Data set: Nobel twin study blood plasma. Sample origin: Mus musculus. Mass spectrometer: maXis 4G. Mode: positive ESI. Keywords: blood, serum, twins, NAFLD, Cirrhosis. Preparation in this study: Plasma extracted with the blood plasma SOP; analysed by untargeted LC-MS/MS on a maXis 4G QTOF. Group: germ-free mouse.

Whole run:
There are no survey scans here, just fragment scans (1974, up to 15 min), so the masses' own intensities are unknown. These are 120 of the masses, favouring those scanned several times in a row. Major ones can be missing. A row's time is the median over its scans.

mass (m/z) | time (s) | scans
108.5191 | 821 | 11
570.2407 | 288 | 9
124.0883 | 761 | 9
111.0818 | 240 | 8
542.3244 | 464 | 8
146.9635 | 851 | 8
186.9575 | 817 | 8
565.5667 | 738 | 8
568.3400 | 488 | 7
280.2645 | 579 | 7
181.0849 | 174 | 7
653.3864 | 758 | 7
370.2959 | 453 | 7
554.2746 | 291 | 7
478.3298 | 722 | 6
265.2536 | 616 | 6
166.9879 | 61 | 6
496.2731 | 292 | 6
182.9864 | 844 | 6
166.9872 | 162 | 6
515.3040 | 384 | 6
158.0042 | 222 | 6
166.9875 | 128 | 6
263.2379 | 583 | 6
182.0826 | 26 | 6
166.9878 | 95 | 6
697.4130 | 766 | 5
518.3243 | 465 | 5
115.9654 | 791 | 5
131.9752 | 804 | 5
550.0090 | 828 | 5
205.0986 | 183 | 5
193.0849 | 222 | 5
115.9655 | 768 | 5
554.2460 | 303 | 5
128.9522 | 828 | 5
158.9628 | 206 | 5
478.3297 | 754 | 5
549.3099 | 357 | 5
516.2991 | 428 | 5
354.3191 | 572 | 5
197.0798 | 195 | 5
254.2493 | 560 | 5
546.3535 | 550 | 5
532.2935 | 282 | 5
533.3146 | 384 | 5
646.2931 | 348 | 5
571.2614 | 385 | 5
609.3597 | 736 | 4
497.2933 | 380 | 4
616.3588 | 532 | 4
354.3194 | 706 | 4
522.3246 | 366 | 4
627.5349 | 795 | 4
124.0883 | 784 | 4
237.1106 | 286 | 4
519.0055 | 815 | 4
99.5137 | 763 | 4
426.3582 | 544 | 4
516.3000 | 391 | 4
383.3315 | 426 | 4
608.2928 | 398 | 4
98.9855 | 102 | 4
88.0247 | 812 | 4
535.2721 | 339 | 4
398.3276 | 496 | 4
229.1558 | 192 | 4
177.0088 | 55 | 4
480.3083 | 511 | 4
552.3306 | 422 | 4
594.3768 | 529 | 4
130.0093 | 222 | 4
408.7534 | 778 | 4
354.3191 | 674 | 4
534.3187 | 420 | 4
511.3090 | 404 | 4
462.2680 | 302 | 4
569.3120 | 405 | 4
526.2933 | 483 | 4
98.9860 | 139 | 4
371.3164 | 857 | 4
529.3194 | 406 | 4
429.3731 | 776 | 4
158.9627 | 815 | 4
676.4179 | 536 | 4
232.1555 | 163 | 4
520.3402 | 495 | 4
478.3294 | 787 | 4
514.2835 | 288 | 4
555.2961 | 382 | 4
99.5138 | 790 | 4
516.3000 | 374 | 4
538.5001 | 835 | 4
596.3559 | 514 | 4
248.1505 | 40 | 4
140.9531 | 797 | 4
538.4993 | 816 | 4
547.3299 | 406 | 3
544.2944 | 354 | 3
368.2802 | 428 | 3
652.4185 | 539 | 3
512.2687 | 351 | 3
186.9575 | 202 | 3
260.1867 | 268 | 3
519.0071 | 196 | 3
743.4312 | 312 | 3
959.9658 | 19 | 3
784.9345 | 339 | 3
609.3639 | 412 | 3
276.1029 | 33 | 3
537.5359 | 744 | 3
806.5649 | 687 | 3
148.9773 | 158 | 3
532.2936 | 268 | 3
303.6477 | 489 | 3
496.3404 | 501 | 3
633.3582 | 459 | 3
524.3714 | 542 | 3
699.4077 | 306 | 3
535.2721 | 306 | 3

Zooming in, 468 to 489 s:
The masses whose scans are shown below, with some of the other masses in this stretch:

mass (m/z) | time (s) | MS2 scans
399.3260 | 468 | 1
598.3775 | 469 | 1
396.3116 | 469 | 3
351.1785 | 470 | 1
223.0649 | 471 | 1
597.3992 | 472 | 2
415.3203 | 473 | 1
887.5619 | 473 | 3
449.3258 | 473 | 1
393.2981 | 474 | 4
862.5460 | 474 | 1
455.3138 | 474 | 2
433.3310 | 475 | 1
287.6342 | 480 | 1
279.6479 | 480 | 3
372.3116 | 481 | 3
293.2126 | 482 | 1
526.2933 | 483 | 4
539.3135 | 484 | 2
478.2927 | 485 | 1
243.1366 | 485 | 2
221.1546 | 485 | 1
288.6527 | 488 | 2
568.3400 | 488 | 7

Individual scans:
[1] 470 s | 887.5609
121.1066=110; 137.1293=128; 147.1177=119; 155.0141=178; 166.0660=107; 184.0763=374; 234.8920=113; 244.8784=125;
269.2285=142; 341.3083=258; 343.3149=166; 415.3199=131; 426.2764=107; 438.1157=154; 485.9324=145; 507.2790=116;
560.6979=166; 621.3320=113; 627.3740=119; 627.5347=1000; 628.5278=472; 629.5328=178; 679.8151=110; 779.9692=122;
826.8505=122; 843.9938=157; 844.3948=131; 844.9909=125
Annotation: Low-mass fragments fit 147.1177 C11H15+. No formula scored well. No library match.

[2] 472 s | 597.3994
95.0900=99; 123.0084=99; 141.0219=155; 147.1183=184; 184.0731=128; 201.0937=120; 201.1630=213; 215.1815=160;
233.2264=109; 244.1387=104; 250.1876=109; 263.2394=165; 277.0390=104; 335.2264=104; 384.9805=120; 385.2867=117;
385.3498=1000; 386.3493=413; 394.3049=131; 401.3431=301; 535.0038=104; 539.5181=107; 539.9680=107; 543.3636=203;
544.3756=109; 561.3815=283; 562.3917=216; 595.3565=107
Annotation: Losses from the precursor: 2 H2O to 561.3815. Best ion formula, uncertain: C33H57O9+. (p = 0.58)

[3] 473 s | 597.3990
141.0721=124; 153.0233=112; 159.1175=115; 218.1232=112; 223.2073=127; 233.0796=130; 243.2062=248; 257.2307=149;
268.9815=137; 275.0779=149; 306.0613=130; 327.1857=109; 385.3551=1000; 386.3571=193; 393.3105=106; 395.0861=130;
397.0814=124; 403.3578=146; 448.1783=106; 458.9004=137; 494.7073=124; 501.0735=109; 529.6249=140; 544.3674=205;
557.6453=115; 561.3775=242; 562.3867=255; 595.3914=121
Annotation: Ion formula C33H57O9+; adduct and structure open. This scan alone may not settle the call. Some main peaks are unassigned, so the spectrum may be mixed.

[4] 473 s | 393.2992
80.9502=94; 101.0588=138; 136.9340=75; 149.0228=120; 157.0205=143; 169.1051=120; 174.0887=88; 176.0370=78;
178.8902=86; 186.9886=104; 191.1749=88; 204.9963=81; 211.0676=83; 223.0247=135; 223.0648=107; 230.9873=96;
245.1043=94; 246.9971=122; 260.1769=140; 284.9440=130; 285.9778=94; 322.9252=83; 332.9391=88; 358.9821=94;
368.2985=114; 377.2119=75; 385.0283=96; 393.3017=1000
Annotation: Best ion formula, uncertain: C22H42NaO4+. Another ion of the same compound would help confirm this.

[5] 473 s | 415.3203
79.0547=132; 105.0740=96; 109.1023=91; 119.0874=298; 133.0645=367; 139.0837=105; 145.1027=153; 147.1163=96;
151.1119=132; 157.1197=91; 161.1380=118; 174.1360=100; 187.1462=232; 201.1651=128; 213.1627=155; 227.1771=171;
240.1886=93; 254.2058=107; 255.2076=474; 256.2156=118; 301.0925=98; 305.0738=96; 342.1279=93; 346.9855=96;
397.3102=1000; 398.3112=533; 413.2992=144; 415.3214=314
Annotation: Losses from the precursor: H2O to 397.3102. Fragment formulas: 397.3102 C27H41O2+, 145.1027 C11H13+, 79.0547 C6H7+. Ion formula C27H43O3+; adduct and structure open.

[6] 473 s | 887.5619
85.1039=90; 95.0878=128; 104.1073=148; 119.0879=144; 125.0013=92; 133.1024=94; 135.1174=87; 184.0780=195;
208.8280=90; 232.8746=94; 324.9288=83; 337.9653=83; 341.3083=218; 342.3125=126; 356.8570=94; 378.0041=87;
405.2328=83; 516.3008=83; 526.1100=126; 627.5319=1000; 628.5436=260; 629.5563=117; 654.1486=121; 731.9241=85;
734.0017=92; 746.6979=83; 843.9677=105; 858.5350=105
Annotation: Peaks explained: 629.5563 C41H73O4+, 341.3083 C21H41O3+, 135.1174 C10H15+, 133.1024 C10H13+, 125.0013 C2H6O4P+. Probably PI 38:4, C47H83O13P, as [M+H]+. (p = 0.75)

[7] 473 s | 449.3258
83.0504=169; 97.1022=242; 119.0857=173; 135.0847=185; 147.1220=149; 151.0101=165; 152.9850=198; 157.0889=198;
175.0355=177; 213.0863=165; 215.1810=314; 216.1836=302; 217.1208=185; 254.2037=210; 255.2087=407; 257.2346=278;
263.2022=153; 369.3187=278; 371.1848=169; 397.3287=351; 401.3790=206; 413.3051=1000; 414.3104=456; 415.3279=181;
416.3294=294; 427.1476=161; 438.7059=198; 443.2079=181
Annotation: Losses from the precursor: 2 H2O to 413.3051. Best ion formula, uncertain: C27H45O5+.

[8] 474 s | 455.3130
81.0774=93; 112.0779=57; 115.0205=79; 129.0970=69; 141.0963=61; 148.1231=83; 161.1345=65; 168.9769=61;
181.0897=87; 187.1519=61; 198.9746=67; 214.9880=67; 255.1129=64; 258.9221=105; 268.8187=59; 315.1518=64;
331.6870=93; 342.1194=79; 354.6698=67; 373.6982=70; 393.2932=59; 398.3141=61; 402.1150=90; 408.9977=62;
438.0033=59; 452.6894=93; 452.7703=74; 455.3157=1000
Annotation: Best ion formula, uncertain: C27H44NaO4+. Another ion of the same compound would help confirm this.

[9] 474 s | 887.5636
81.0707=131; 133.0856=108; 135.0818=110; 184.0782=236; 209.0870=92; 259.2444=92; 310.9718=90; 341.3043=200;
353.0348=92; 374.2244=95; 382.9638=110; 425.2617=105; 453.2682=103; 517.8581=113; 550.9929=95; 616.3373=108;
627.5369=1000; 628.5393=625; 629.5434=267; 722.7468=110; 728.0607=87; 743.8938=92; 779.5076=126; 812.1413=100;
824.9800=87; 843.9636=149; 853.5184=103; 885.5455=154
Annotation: Ion C47H84O13P+, likely [M+H]+ of C47H83O13P; structure open. (p = 0.81) Class: Glycerophospholipids.

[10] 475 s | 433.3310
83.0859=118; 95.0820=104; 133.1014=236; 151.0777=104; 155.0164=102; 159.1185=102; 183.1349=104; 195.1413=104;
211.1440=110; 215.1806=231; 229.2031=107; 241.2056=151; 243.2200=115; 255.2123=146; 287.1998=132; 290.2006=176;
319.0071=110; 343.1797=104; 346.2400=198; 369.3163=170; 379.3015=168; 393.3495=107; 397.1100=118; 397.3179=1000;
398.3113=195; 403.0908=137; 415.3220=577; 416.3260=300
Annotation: Losses from the precursor: H2O to 415.3220, 3 H2O to 379.3015, CH2O2 + H2O to 369.3163. Assigned ions: 415.3220 C27H43O3+, 215.1806 C16H23+, 133.1014 C10H13+. Ion formula C27H45O4+; adduct and structure open. Some main peaks are unassigned, so the spectrum may be mixed.

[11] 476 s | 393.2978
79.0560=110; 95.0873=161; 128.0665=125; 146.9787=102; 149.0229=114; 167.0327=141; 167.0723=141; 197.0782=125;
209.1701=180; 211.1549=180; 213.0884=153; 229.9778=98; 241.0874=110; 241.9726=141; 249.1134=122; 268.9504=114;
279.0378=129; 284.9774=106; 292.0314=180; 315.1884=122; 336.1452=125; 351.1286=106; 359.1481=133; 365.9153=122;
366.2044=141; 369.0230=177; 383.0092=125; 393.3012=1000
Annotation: Best ion formula, uncertain: C22H42NaO4+. Another ion of the same compound would help confirm this. Some main peaks are unassigned, so the spectrum may be mixed.

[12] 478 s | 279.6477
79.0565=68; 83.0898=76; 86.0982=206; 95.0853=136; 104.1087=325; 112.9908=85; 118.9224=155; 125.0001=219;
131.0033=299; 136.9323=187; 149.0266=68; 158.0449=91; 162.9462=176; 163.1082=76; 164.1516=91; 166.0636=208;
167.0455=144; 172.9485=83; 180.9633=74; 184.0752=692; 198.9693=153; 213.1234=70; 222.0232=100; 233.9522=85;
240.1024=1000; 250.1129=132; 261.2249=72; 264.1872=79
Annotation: No formula scored well. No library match.

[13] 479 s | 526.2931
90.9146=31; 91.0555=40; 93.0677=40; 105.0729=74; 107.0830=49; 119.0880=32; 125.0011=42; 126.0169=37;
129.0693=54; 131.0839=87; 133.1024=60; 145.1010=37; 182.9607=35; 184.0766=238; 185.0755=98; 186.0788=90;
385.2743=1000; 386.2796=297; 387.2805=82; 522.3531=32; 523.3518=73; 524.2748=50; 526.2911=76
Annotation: Losses from the precursor: C2H8NO4P to 385.2743. Ion formula C27H45NO7P+; adduct and structure open. This scan alone may not settle the call.

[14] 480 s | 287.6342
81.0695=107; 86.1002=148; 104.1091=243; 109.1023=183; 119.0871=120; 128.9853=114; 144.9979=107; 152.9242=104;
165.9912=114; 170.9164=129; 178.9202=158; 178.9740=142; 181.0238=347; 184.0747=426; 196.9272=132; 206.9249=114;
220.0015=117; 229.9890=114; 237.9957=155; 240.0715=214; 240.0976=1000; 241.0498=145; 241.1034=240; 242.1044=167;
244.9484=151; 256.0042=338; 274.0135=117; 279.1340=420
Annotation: No formula scored well. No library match.

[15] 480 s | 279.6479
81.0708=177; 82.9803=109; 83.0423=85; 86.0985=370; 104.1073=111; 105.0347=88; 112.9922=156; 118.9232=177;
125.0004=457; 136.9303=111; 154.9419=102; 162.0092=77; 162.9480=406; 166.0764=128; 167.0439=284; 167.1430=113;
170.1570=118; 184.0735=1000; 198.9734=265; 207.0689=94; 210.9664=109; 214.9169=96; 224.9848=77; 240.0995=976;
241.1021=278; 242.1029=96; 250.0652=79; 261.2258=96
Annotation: No formula scored well. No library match.

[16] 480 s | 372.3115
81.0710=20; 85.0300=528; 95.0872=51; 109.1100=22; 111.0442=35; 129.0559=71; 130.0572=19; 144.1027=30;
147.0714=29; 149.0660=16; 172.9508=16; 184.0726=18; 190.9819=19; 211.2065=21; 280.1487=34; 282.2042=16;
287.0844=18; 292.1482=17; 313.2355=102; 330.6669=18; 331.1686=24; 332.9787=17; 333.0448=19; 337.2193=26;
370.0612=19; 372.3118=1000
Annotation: Fragments: 144.1027 C7H14NO2+, 129.0559 C6H9O3+, 111.0442 C6H7O2+. Ion formula C21H42NO4+; adduct and structure open.

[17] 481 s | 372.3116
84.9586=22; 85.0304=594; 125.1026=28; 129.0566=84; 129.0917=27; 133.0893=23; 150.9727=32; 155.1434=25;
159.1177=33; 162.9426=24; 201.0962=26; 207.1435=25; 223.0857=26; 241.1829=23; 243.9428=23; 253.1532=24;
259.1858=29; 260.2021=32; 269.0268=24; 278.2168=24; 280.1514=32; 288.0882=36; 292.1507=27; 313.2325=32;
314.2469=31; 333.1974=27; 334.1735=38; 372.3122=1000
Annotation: Ion formula C21H42NO4+; adduct and structure open.

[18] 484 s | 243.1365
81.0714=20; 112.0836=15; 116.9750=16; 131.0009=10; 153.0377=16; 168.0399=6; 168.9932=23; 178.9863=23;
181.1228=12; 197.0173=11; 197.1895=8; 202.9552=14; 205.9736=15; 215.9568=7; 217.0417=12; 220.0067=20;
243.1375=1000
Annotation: Best ion formula, uncertain: C14H20NaO2+. Another ion of the same compound would help confirm this.

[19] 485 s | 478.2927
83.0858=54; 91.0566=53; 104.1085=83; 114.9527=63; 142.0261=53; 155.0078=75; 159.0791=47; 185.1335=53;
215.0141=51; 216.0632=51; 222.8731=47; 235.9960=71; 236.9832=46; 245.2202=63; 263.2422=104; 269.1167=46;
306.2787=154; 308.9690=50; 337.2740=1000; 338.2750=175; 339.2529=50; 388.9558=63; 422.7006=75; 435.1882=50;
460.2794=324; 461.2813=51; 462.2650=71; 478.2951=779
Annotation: Fragments: 462.2650 C22H41NO7P+, 337.2740 C21H37O3+, 83.0858 C6H11+. Lipid: LPE 18:2 (C23H44NO7P, [M+H]+).

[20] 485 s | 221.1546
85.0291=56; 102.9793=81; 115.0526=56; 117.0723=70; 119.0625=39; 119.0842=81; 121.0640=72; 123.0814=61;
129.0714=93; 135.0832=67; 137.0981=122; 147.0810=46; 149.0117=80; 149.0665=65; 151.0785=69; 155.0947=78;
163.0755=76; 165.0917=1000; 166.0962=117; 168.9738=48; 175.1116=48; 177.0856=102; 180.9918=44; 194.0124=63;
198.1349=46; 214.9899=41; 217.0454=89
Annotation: Losses from the precursor: C4H8 to 165.0917. Tentatively 2,2,5,7,8-Pentamethyl-6-chromanol, Cc1c(C)c2c(c(C)c1O)CCC(C)(C)O2 (C14H20O2, [M+H]+). (p = 0.58). Class: Benzopyrans.
Ranked candidates for C14H20O2 [M+H]+:
- 2,2,5,7,8-Pentamethyl-6-chromanol, Cc1c(C)c2c(c(C)c1O)CCC(C)(C)O2: 58%
- 6-but-2-en-2-yl-3-(2-methylbutyl)pyran-2-one, CC=C(C)c1ccc(CC(C)CC)c(=O)o1: 4%
- 6-methoxy-2,2,7,8-tetramethyl-3,4-dihydrochromene, COc1cc2c(c(C)c1C)OC(C)(C)CC2: 3%
- something else: 35%

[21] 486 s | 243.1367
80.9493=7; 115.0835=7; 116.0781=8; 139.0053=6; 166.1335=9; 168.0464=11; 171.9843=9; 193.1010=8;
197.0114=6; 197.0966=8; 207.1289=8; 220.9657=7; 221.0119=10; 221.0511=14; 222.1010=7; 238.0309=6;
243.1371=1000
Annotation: Comes out with scan 20, and together they fit one molecule, C14H20O2, as [M+H]+ there and [M+Na]+ here. So this ion is probably C14H20NaO2+.

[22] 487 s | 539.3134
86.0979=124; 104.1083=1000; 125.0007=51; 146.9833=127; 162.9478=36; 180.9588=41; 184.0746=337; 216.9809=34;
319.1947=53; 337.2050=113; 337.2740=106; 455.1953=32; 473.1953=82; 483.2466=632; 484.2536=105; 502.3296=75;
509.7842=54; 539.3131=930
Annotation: Low-mass fragments fit 104.1083 C5H14NO+, 86.0979 C5H12N+. No formula scored well. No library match.

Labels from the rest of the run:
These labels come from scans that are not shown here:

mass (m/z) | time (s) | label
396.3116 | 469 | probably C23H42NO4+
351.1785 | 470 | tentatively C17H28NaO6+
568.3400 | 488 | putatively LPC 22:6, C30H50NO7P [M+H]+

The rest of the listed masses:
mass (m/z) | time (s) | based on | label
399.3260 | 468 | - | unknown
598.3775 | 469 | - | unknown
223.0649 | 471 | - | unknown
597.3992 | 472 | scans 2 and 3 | tentatively C33H57O9+
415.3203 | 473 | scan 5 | probably C27H43O3+
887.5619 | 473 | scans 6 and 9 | likely PI 38:4, C47H83O13P [M+H]+
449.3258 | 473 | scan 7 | tentatively C27H45O5+
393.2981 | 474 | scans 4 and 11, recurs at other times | tentatively C22H42NaO4+ (perhaps background, or a peak's tail)
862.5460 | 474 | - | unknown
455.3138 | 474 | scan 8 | tentatively C27H44NaO4+
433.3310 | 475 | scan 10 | probably C27H45O4+ (the spectrum may be mixed)
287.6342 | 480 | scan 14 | unknown
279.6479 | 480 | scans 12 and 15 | unknown
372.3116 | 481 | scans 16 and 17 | probably C21H42NO4+
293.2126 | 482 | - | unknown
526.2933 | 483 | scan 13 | probably C27H45NO7P+
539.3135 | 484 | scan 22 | unknown
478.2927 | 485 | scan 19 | LPE 18:2, C23H44NO7P [M+H]+
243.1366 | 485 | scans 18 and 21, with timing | probably [M+Na]+ of the molecule that gives 221.1546 (tentatively 2,2,5,7,8-Pentamethyl-6-chromanol)
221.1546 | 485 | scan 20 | tentatively 2,2,5,7,8-Pentamethyl-6-chromanol, C14H20O2 [M+H]+
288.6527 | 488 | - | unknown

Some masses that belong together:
- At 485 s, 2 masses probably come from one molecule, tentatively 2,2,5,7,8-Pentamethyl-6-chromanol (C14H20O2): 221.1546 [M+H]+ and 243.1366 [M+Na]+.